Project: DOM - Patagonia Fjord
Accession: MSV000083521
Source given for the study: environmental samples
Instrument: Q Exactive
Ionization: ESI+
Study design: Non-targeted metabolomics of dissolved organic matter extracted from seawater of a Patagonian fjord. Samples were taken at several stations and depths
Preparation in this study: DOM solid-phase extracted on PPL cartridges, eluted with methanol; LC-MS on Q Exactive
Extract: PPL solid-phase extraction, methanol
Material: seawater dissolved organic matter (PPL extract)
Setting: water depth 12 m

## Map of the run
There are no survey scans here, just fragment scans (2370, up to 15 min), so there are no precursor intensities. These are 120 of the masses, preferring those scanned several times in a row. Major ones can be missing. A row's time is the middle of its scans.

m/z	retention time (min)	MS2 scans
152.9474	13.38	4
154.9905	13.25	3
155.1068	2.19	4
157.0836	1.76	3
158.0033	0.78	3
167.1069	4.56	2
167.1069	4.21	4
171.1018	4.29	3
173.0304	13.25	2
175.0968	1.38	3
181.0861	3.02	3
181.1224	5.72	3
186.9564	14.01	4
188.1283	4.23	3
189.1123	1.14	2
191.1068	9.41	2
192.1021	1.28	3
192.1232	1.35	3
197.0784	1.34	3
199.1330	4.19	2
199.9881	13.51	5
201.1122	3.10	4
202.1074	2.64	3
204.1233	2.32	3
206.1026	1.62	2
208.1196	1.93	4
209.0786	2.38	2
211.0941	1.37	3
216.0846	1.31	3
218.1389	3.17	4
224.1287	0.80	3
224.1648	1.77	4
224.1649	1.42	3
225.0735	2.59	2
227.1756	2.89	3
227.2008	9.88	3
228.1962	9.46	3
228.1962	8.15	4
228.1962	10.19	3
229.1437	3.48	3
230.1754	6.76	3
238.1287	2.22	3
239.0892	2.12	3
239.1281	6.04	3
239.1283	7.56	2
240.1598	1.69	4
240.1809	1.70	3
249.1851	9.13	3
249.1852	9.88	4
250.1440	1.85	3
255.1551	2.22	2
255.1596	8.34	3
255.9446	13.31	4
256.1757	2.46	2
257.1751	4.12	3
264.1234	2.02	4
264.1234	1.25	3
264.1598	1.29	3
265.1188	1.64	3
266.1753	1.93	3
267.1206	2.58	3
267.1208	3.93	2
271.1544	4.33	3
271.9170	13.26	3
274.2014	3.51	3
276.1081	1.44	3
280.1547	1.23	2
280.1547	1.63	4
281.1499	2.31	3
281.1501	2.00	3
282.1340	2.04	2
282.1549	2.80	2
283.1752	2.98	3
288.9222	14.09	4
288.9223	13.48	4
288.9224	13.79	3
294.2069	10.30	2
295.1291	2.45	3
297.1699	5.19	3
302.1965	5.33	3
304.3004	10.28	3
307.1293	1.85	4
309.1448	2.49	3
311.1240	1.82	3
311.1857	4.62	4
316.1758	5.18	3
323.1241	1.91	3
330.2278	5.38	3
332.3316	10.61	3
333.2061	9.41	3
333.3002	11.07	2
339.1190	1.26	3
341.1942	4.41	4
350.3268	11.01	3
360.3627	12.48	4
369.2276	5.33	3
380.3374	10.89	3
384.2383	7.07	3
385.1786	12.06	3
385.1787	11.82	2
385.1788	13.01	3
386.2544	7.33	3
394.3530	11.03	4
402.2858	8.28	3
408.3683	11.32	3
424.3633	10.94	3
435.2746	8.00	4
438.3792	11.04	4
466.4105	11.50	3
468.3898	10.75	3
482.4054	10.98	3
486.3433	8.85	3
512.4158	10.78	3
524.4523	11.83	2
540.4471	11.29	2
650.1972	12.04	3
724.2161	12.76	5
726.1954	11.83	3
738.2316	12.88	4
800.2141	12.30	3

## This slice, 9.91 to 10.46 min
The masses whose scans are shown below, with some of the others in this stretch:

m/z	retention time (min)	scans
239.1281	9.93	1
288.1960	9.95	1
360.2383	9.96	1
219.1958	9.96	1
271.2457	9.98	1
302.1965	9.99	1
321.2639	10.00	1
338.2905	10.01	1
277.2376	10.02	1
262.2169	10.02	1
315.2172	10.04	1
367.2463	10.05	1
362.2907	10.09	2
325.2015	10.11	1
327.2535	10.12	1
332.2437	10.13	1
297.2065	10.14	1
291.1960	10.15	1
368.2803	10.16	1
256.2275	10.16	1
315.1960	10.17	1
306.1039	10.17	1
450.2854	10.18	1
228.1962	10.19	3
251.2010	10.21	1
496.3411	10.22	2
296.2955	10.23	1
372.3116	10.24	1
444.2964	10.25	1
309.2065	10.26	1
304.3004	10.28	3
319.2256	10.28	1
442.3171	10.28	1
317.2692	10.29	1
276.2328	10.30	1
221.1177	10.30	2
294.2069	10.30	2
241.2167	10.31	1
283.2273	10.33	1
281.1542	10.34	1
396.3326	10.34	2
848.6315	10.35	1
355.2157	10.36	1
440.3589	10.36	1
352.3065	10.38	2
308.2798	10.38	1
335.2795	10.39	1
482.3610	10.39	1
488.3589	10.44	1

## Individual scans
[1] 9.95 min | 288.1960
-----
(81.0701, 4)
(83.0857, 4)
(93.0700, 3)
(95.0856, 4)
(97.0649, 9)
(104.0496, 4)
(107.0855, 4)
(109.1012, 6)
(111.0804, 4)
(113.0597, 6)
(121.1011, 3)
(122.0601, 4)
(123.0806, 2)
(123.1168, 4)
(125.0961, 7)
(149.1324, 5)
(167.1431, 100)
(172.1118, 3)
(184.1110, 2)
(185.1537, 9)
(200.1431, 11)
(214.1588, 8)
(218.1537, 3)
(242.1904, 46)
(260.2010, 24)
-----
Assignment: Composition C18H26NO2+; not identified further.
Peak assignments: 95.0856 C7H11+; 97.0649 C6H9O+; 107.0855 C8H11+; 109.1012 C8H13+; 113.0597 C6H9O2+; 122.0601 C7H8NO+; 123.1168 C9H15+; 125.0961 C8H13O+; 149.1324 C11H17+; 167.1431 C11H19O+; 185.1537 C11H21O2+; 200.1431 C14H18N+ (C4H8O2 lost); 214.1588 C15H20N+ (C3H6O2 lost); 242.1904 C17H24N+ (CH2O2 lost); 260.2010 C17H26NO+ (CO lost)

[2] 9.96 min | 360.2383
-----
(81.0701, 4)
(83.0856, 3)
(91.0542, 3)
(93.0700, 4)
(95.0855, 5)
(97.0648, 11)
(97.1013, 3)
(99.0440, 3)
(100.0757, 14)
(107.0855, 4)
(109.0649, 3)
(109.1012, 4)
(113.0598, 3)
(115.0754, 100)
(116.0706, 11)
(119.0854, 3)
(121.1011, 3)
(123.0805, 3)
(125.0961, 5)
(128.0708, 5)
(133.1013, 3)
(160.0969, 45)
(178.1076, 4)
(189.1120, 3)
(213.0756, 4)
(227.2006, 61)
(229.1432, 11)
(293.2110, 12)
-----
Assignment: Ion formula probably C18H34NO6+. Another ion of the same compound would help confirm this.
Peak assignments: 81.0701 C6H9+; 95.0855 C7H11+; 97.0648 C6H9O+; 100.0757 C5H10NO+; 109.1012 C8H13+; 115.0754 C6H11O2+; 116.0706 C5H10NO2+; 125.0961 C8H13O+; 128.0708 C6H10NO2+; 160.0969 C7H14NO3+; 178.1076 C7H16NO4+; 227.2006 C14H27O2+; 229.1432 C12H21O4+

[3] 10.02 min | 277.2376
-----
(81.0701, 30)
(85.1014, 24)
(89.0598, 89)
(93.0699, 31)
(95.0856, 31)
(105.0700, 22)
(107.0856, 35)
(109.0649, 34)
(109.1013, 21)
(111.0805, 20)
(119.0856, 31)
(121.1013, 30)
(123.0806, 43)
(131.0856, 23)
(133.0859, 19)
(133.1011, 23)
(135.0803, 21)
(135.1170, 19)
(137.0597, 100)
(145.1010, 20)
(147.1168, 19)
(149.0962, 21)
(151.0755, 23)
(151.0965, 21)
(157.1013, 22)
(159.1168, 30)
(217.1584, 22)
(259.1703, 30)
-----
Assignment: Ion C15H33O4+, likely [M+H]+ of C15H32O4; structure open.
Chance of each structure for C15H32O4 [M+H]+: 2-[2-(2-nonoxyethoxy)ethoxy]ethanol, CCCCCCCCCOCCOCCOCCO: 44%; something else: 56%
Peak assignments: 81.0701 C6H9+; 85.1014 C6H13+; 93.0699 C7H9+; 95.0856 C7H11+; 105.0700 C8H9+; 107.0856 C8H11+; 109.0649 C7H9O+; 109.1013 C8H13+; 111.0805 C7H11O+; 119.0856 C9H11+; 135.1170 C10H15+; 147.1168 C11H15+; 151.0965 C6H15O4+

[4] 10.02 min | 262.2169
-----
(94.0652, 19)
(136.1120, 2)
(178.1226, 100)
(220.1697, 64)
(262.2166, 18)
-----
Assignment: Ion C17H28NO+, likely [M+H]+ of C17H27NO; structure open.
Chance of each structure for C17H27NO [M+H]+: N-[2,6-di(propan-2-yl)phenyl]pentanamide, CCCCC(=O)Nc1c(C(C)C)cccc1C(C)C: 28%; N-[2,6-di(propan-2-yl)phenyl]-3-methylbutanamide, CC(C)CC(=O)Nc1c(C(C)C)cccc1C(C)C: 4%; something else: 68%
Peak assignments: 94.0652 C6H8N+; 178.1226 C11H16NO+ (C6H12 lost); 220.1697 C14H22NO+ (C3H6 lost); 262.2166 precursor

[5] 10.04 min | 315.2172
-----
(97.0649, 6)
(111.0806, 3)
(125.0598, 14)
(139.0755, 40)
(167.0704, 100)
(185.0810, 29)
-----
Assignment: Ion C17H31O5+, likely [M+H]+ of C17H30O5; structure open.
Peak assignments: 97.0649 C6H9O+; 125.0598 C7H9O2+; 139.0755 C8H11O2+; 167.0704 C9H11O3+; 185.0810 C9H13O4+

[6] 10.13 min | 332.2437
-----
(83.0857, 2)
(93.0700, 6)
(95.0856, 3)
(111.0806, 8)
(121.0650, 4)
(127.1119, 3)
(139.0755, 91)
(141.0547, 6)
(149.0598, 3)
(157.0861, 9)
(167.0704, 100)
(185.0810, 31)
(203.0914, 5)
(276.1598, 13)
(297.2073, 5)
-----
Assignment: Comes out with scan 5, and the two masses fit one molecule, C17H30O5, as [M+H]+ there and [M+NH4]+ here. So this ion is probably C17H34NO5+.
Peak assignments: 93.0700 C7H9+; 111.0806 C7H11O+; 121.0650 C8H9O+; 139.0755 C8H11O2+; 141.0547 C7H9O3+; 157.0861 C8H13O3+; 167.0704 C9H11O3+; 203.0914 C9H15O5+

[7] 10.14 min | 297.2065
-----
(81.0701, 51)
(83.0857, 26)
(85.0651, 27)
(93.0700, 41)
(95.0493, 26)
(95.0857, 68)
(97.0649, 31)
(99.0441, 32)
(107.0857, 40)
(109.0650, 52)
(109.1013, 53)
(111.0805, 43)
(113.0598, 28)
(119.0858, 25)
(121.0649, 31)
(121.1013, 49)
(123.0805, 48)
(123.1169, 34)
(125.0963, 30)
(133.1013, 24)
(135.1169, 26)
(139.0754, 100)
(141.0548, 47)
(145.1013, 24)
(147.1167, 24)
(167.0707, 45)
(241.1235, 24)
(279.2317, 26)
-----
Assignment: Composition C17H29O4+; not identified further. This scan alone may not settle the call.
Peak assignments: 81.0701 C6H9+; 83.0857 C6H11+; 85.0651 C5H9O+; 93.0700 C7H9+; 95.0493 C6H7O+; 95.0857 C7H11+; 97.0649 C6H9O+; 99.0441 C5H7O2+; 107.0857 C8H11+; 109.0650 C7H9O+; 109.1013 C8H13+; 111.0805 C7H11O+; 113.0598 C6H9O2+; 119.0858 C9H11+; 121.0649 C8H9O+; 123.1169 C9H15+; 125.0963 C8H13O+; 135.1169 C10H15+; 139.0754 C8H11O2+; 141.0548 C7H9O3+; 145.1013 C11H13+; 147.1167 C11H15+; 167.0707 C9H11O3+

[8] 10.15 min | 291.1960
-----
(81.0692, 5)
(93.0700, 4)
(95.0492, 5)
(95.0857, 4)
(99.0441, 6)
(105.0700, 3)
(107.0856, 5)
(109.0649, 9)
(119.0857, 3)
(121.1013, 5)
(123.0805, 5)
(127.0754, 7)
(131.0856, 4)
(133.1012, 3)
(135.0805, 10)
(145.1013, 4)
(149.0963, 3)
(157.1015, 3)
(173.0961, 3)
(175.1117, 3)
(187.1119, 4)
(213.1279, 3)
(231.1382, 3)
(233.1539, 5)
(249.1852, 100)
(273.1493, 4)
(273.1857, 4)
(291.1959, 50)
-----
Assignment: Composition C18H27O3+; not identified further.
Peak assignments: 81.0692 C6H9+; 93.0700 C7H9+; 95.0492 C6H7O+; 99.0441 C5H7O2+; 107.0856 C8H11+; 109.0649 C7H9O+; 127.0754 C7H11O2+; 145.1013 C11H13+; 233.1539 C15H21O2+ (C3H6O lost); 249.1852 C16H25O2+ (C2H2O lost); 291.1959 precursor

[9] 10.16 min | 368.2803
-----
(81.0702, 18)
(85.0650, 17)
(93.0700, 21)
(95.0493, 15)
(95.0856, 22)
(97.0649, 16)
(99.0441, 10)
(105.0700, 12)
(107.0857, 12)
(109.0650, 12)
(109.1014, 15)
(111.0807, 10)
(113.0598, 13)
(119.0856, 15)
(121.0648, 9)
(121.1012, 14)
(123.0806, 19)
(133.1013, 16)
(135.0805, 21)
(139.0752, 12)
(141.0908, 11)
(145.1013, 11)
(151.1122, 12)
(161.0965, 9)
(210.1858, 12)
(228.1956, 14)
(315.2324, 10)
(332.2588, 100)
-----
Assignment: Composition C21H38NO4+; not identified further.
Peak assignments: 81.0702 C6H9+; 85.0650 C5H9O+; 93.0700 C7H9+; 95.0493 C6H7O+; 95.0856 C7H11+; 97.0649 C6H9O+; 99.0441 C5H7O2+; 105.0700 C8H9+; 107.0857 C8H11+; 109.0650 C7H9O+; 109.1014 C8H13+; 111.0807 C7H11O+; 113.0598 C6H9O2+; 119.0856 C9H11+; 121.0648 C8H9O+; 139.0752 C8H11O2+; 141.0908 C8H13O2+; 145.1013 C11H13+; 151.1122 C10H15O+; 161.0965 C11H13O+; 210.1858 C13H24NO+; 228.1956 C13H26NO2+; 315.2324 C21H31O2+ (2 H2O + NH3 lost); 332.2588 C21H34NO2+ (2 H2O lost)

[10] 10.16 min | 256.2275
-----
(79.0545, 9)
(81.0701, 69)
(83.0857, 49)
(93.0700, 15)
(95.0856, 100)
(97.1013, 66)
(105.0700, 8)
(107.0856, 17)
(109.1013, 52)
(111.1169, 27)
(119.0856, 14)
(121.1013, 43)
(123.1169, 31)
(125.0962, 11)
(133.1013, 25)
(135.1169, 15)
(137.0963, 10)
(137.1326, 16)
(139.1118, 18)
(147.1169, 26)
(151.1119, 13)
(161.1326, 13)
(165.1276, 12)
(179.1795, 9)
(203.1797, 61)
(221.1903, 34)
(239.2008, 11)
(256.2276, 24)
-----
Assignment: Composition C15H30NO2+; not identified further.
Peak assignments: 79.0545 C6H7+; 81.0701 C6H9+; 83.0857 C6H11+; 93.0700 C7H9+; 95.0856 C7H11+; 97.1013 C7H13+; 105.0700 C8H9+; 107.0856 C8H11+; 109.1013 C8H13+; 111.1169 C8H15+; 119.0856 C9H11+; 123.1169 C9H15+; 125.0962 C8H13O+; 135.1169 C10H15+; 137.0963 C9H13O+; 137.1326 C10H17+; 139.1118 C9H15O+; 161.1326 C12H17+; 179.1795 C13H23+ (C2H7NO2 lost); 203.1797 C15H23+ (2 H2O + NH3 lost); 221.1903 C15H25O+ (H2O + NH3 lost); 239.2008 C15H27O2+ (NH3 lost); 256.2276 precursor

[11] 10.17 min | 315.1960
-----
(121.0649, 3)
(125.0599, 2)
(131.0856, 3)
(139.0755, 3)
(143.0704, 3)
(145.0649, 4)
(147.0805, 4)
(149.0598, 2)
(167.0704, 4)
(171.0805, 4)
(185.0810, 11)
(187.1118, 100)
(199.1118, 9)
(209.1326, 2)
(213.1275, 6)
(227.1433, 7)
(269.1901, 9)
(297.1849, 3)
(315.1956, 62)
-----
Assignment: [M+H]+ of C20H26O3. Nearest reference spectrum 1,4a-dimethyl-9-oxo-7-propan-2-yl-3,4,10,10a-tetrahydro-2H-phenanthrene-1-carboxylic acid, c1cc2c(cc1C(C)C)C(=O)CC1C(C)(C(=O)O)CCCC21C; the fit is partial, so an isomer is as likely.
Peak assignments: 131.0856 C10H11+; 145.0649 C10H9O+; 147.0805 C10H11O+; 171.0805 C12H11O+; 187.1118 C13H15O+; 199.1118 C14H15O+; 209.1326 C16H17+; 213.1275 C15H17O+; 227.1433 C16H19O+ (C4H8O2 lost); 269.1901 C19H25O+ (CH2O2 lost); 315.1956 precursor

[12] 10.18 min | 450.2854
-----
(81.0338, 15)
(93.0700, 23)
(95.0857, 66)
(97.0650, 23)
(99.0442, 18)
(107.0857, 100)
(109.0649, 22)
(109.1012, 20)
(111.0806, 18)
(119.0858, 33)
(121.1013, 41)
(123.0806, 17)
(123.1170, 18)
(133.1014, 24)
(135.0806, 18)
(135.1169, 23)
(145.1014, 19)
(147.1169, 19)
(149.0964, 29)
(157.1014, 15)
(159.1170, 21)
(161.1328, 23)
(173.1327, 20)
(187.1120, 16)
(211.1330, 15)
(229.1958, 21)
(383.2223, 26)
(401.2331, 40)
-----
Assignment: Composition C25H40NO6+; not identified further.
Peak assignments: 81.0338 C5H5O+; 93.0700 C7H9+; 95.0857 C7H11+; 97.0650 C6H9O+; 99.0442 C5H7O2+; 107.0857 C8H11+; 109.0649 C7H9O+; 109.1012 C8H13+; 111.0806 C7H11O+; 119.0858 C9H11+; 123.1170 C9H15+; 135.1169 C10H15+; 145.1014 C11H13+; 147.1169 C11H15+; 149.0964 C10H13O+; 157.1014 C12H13+; 159.1170 C12H15+; 161.1328 C12H17+; 173.1327 C13H17+; 187.1120 C13H15O+; 211.1330 C12H19O3+; 229.1958 C17H25+; 383.2223 C24H31O4+; 401.2331 C24H33O5+

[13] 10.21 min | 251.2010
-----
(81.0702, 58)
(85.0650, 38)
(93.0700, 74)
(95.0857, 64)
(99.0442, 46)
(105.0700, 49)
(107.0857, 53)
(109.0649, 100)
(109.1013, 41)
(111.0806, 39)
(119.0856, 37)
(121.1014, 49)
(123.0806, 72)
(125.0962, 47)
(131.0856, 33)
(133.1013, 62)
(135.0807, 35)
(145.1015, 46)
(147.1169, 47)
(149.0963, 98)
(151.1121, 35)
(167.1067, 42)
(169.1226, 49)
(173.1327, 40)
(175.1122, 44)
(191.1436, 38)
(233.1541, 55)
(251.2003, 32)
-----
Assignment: Composition C16H27O2+; not identified further.
Peak assignments: 81.0702 C6H9+; 85.0650 C5H9O+; 93.0700 C7H9+; 95.0857 C7H11+; 99.0442 C5H7O2+; 105.0700 C8H9+; 107.0857 C8H11+; 109.0649 C7H9O+; 109.1013 C8H13+; 111.0806 C7H11O+; 119.0856 C9H11+; 125.0962 C8H13O+; 131.0856 C10H11+; 147.1169 C11H15+; 149.0963 C10H13O+; 151.1121 C10H15O+; 167.1067 C10H15O2+ (C6H12 lost); 169.1226 C10H17O2+ (C6H10 lost); 173.1327 C13H17+; 191.1436 C13H19O+ (C3H8O lost); 251.2003 precursor

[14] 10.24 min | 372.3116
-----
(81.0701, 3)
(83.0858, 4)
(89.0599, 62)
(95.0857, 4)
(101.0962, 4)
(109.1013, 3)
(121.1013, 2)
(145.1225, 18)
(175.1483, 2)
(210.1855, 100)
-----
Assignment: Composition C21H42NO4+; not identified further.
Peak assignments: 95.0857 C7H11+; 101.0962 C6H13O+; 145.1225 C8H17O2+; 210.1855 C13H24NO+

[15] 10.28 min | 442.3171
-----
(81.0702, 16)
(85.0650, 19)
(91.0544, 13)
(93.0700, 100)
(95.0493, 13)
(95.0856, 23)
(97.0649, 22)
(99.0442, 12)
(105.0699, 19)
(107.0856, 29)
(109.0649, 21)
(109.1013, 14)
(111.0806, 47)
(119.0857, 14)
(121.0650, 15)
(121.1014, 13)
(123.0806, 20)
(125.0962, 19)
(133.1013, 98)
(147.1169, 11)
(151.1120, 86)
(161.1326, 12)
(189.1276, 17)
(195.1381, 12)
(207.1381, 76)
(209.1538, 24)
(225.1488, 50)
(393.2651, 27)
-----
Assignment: Ion C24H44NO6+, likely [M+NH4]+ of C24H40O6; structure open.
Peak assignments: 81.0702 C6H9+; 85.0650 C5H9O+; 91.0544 C7H7+; 93.0700 C7H9+; 95.0493 C6H7O+; 95.0856 C7H11+; 97.0649 C6H9O+; 99.0442 C5H7O2+; 105.0699 C8H9+; 107.0856 C8H11+; 109.0649 C7H9O+; 109.1013 C8H13+; 111.0806 C7H11O+; 119.0857 C9H11+; 121.0650 C8H9O+; 125.0962 C8H13O+; 147.1169 C11H15+; 151.1120 C10H15O+; 161.1326 C12H17+; 189.1276 C13H17O+; 195.1381 C12H19O2+; 207.1381 C13H19O2+; 209.1538 C13H21O2+; 225.1488 C13H21O3+

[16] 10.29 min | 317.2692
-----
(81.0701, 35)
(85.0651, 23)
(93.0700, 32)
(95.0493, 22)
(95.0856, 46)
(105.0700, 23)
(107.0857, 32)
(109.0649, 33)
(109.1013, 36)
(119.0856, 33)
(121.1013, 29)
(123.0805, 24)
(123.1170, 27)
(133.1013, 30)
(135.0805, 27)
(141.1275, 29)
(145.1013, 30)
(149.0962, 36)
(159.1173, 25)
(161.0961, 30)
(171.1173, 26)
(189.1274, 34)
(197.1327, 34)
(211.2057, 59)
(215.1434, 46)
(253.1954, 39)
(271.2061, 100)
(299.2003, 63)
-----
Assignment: Ion formula probably C18H37O4+. Another ion of the same compound would help confirm this.
Peak assignments: 81.0701 C6H9+; 85.0651 C5H9O+; 93.0700 C7H9+; 95.0493 C6H7O+; 95.0856 C7H11+; 105.0700 C8H9+; 107.0857 C8H11+; 109.0649 C7H9O+; 109.1013 C8H13+; 119.0856 C9H11+; 123.1170 C9H15+; 141.1275 C9H17O+; 145.1013 C11H13+; 149.0962 C10H13O+; 159.1173 C12H15+; 211.2057 C14H27O+

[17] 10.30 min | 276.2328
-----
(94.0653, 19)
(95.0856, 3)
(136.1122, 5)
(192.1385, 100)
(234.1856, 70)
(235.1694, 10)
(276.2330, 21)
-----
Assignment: Ion C18H30NO+, likely [M+H]+ of C18H29NO; structure open.
Chance of each structure for C18H29NO [M+H]+: N-[2,6-di(propan-2-yl)phenyl]hexanamide, CCCCCC(=O)Nc1c(C(C)C)cccc1C(C)C: 43%; N-(4-propan-2-ylphenyl)nonanamide, CCCCCCCCC(=O)Nc1ccc(C(C)C)cc1: 7%; something else: 50%
Peak assignments: 94.0653 C6H8N+; 136.1122 C9H14N+; 192.1385 C12H18NO+ (C6H12 lost); 234.1856 C15H24NO+ (C3H6 lost); 276.2330 precursor

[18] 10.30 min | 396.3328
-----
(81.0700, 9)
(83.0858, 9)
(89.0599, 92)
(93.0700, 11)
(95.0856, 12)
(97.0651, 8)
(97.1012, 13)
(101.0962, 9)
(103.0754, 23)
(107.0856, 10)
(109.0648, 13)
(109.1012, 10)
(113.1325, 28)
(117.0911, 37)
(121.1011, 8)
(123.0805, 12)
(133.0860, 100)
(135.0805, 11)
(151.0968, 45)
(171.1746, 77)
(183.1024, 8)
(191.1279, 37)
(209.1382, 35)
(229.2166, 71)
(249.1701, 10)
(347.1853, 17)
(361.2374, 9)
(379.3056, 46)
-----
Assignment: Ion formula probably C20H46NO6+. This scan alone may not settle the call.
Chance of each structure for C20H42O6 [M+NH4]+: 2-[2-[2-[2-(2-decoxyethoxy)ethoxy]ethoxy]ethoxy]ethanol, CCCCCCCCCCOCCOCCOCCOCCOCCO: 14%; CCCCCCCCCCC(O)COCCOCCOCCOCCO: 4%; something else: 82%
Peak assignments: 81.0700 C6H9+; 83.0858 C6H11+; 89.0599 C4H9O2+; 93.0700 C7H9+; 95.0856 C7H11+; 97.0651 C6H9O+; 97.1012 C7H13+; 101.0962 C6H13O+; 103.0754 C5H11O2+; 107.0856 C8H11+; 109.0648 C7H9O+; 109.1012 C8H13+; 113.1325 C8H17+; 117.0911 C6H13O2+; 151.0968 C6H15O4+; 171.1746 C11H23O+; 183.1024 C10H15O3+; 191.1279 C9H19O4+; 209.1382 C9H21O5+; 379.3056 C20H43O6+ (NH3 lost)

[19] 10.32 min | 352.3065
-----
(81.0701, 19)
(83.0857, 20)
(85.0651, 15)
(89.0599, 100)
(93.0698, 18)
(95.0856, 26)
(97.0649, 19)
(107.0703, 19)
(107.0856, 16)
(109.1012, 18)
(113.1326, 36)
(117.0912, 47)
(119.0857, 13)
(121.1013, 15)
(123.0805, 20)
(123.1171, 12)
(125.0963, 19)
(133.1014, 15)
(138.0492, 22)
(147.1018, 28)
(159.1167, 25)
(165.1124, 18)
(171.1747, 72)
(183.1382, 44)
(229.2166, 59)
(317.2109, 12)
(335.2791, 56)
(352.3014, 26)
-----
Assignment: Ion C18H42NO5+, likely [M+NH4]+ of C18H38O5; structure open. Class: Organooxygen compounds.
Peak assignments: 81.0701 C6H9+; 83.0857 C6H11+; 85.0651 C5H9O+; 93.0698 C7H9+; 95.0856 C7H11+; 97.0649 C6H9O+; 107.0703 C4H11O3+; 107.0856 C8H11+; 109.1012 C8H13+; 113.1326 C8H17+; 117.0912 C6H13O2+; 119.0857 C9H11+; 123.1171 C9H15+; 125.0963 C8H13O+; 147.1018 C7H15O3+; 159.1167 C12H15+; 165.1124 C7H17O4+; 171.1747 C11H23O+; 183.1382 C11H19O2+; 335.2791 C18H39O5+ (NH3 lost)

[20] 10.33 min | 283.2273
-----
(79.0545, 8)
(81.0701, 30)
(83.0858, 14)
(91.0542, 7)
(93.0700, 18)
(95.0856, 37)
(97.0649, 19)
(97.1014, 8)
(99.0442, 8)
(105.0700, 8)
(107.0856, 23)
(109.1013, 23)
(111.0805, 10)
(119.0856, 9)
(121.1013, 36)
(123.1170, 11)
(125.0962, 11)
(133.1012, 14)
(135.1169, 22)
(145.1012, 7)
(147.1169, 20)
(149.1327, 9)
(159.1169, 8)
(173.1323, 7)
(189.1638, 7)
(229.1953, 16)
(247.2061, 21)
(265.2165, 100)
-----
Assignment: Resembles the [M+H]+ spectrum of FA 18:2;O (m/z 297.2424); the precursor differs by -CH2. (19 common, 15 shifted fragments) Formula C17H30O3, [M+H]+. Reads as one CH2 fewer (demethylated form or lower homolog). The formula is firmer than the structure.
Peak assignments: 79.0545 C6H7+; 81.0701 C6H9+; 83.0858 C6H11+; 91.0542 C7H7+; 93.0700 C7H9+; 95.0856 C7H11+; 97.0649 C6H9O+; 97.1014 C7H13+; 105.0700 C8H9+; 107.0856 C8H11+; 109.1013 C8H13+; 111.0805 C7H11O+; 119.0856 C9H11+; 123.1170 C9H15+; 125.0962 C8H13O+; 135.1169 C10H15+; 145.1012 C11H13+; 147.1169 C11H15+; 149.1327 C11H17+; 229.1953 C17H25+ (3 H2O lost); 247.2061 C17H27O+ (2 H2O lost); 265.2165 C17H29O2+ (H2O lost)

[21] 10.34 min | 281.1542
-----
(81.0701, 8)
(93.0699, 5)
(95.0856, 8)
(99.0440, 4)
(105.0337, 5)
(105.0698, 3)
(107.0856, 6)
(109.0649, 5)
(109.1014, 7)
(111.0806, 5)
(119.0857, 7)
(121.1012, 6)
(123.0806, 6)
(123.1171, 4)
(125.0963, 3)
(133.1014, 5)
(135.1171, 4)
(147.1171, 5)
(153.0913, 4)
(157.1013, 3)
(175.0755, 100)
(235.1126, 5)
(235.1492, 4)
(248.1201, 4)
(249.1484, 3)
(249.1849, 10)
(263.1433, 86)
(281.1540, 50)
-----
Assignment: Ion C19H21O2+, likely [M+H]+ of C19H20O2; structure open.
Peak assignments: 81.0701 C6H9+; 93.0699 C7H9+; 95.0856 C7H11+; 99.0440 C5H7O2+; 105.0337 C7H5O+; 107.0856 C8H11+; 109.0649 C7H9O+; 109.1014 C8H13+; 111.0806 C7H11O+; 119.0857 C9H11+; 135.1171 C10H15+; 147.1171 C11H15+; 153.0913 C9H13O2+; 175.0755 C11H11O2+; 235.1126 C17H15O+ (C2H6O lost); 235.1492 C18H19+ (CH2O2 lost); 263.1433 C19H19O+ (H2O lost); 281.1540 precursor

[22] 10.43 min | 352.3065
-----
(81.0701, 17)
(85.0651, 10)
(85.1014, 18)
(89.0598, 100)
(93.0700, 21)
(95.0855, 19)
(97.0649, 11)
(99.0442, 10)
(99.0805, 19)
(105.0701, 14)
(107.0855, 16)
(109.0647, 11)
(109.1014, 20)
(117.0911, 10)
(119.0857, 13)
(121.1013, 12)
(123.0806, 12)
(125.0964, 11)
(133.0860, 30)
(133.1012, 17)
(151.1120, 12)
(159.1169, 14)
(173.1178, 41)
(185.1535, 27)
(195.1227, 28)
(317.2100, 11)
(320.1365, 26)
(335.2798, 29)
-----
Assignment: Ion C18H42NO5+, likely [M+NH4]+ of C18H38O5; structure open. Class: Organooxygen compounds. This scan alone may not settle the call.
Peak assignments: 81.0701 C6H9+; 85.0651 C5H9O+; 85.1014 C6H13+; 93.0700 C7H9+; 95.0855 C7H11+; 97.0649 C6H9O+; 99.0442 C5H7O2+; 99.0805 C6H11O+; 105.0701 C8H9+; 107.0855 C8H11+; 109.0647 C7H9O+; 109.1014 C8H13+; 117.0911 C6H13O2+; 119.0857 C9H11+; 125.0964 C8H13O+; 151.1120 C10H15O+; 159.1169 C12H15+; 173.1178 C9H17O3+; 185.1535 C11H21O2+; 195.1227 C8H19O5+; 335.2798 C18H39O5+ (NH3 lost)

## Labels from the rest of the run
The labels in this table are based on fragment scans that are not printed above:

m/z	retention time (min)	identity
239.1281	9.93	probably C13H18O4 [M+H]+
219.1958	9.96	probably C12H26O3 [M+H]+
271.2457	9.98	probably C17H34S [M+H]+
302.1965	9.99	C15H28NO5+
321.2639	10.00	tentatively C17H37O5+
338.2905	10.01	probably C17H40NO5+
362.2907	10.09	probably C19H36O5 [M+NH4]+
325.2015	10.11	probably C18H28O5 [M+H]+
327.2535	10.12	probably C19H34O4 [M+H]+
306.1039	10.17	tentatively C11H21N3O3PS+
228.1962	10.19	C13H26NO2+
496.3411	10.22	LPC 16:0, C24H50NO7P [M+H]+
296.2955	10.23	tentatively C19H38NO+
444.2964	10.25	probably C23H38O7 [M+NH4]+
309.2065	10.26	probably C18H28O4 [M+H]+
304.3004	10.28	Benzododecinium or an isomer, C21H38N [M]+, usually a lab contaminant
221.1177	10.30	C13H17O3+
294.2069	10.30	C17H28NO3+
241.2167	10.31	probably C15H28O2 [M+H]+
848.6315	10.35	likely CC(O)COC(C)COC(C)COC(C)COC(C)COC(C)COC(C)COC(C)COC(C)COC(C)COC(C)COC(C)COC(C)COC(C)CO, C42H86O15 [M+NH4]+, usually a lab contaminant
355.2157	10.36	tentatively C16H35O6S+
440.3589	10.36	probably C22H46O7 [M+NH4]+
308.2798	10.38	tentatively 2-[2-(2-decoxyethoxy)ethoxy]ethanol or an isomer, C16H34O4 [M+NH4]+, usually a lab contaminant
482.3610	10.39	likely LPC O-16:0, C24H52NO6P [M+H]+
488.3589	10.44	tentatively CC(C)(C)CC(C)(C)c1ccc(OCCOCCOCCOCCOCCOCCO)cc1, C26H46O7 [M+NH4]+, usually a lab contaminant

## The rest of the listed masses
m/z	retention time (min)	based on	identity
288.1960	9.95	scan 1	C18H26NO2+
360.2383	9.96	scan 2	tentatively C18H34NO6+
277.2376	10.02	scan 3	probably C15H32O4 [M+H]+
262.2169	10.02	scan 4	probably C17H27NO [M+H]+
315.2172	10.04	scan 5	probably C17H30O5 [M+H]+
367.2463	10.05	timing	probably [M+Na]+ of the molecule that gives 362.2907 (C19H36O5)
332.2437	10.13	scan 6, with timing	probably [M+NH4]+ of the molecule that gives 315.2172 (C17H30O5)
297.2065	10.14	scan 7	probably C17H29O4+
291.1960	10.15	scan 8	C18H27O3+
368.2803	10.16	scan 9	C21H38NO4+
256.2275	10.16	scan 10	C15H30NO2+
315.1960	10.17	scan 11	tentatively 1,4a-dimethyl-9-oxo-7-propan-2-yl-3,4,10,10a-tetrahydro-2H-phenanthrene-1-carboxylic acid or an isomer, C20H26O3 [M+H]+
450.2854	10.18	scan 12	C25H40NO6+
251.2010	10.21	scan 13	C16H27O2+
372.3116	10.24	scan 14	C21H42NO4+
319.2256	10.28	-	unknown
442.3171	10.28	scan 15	probably C24H40O6 [M+NH4]+
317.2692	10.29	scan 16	tentatively C18H37O4+
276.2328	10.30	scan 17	probably C18H29NO [M+H]+
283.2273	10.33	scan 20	probably C17H30O3 [M+H]+
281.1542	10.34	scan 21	probably C19H20O2 [M+H]+
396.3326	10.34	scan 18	tentatively C20H46NO6+
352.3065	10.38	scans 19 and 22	probably C18H38O5 [M+NH4]+
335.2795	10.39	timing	probably [M+H]+ of the molecule that gives 352.3065 (C18H38O5)

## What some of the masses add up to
- At 10.04 min, 2 masses probably come from one molecule, C17H30O5: 315.2172 [M+H]+ and 332.2437 [M+NH4]+.
- At 10.09 min, 2 masses probably come from one molecule, C19H36O5: 362.2907 [M+NH4]+ and 367.2463 [M+Na]+.
- At 10.38 min, 2 masses probably come from one molecule, C18H38O5: 352.3065 [M+NH4]+ and 335.2795 [M+H]+.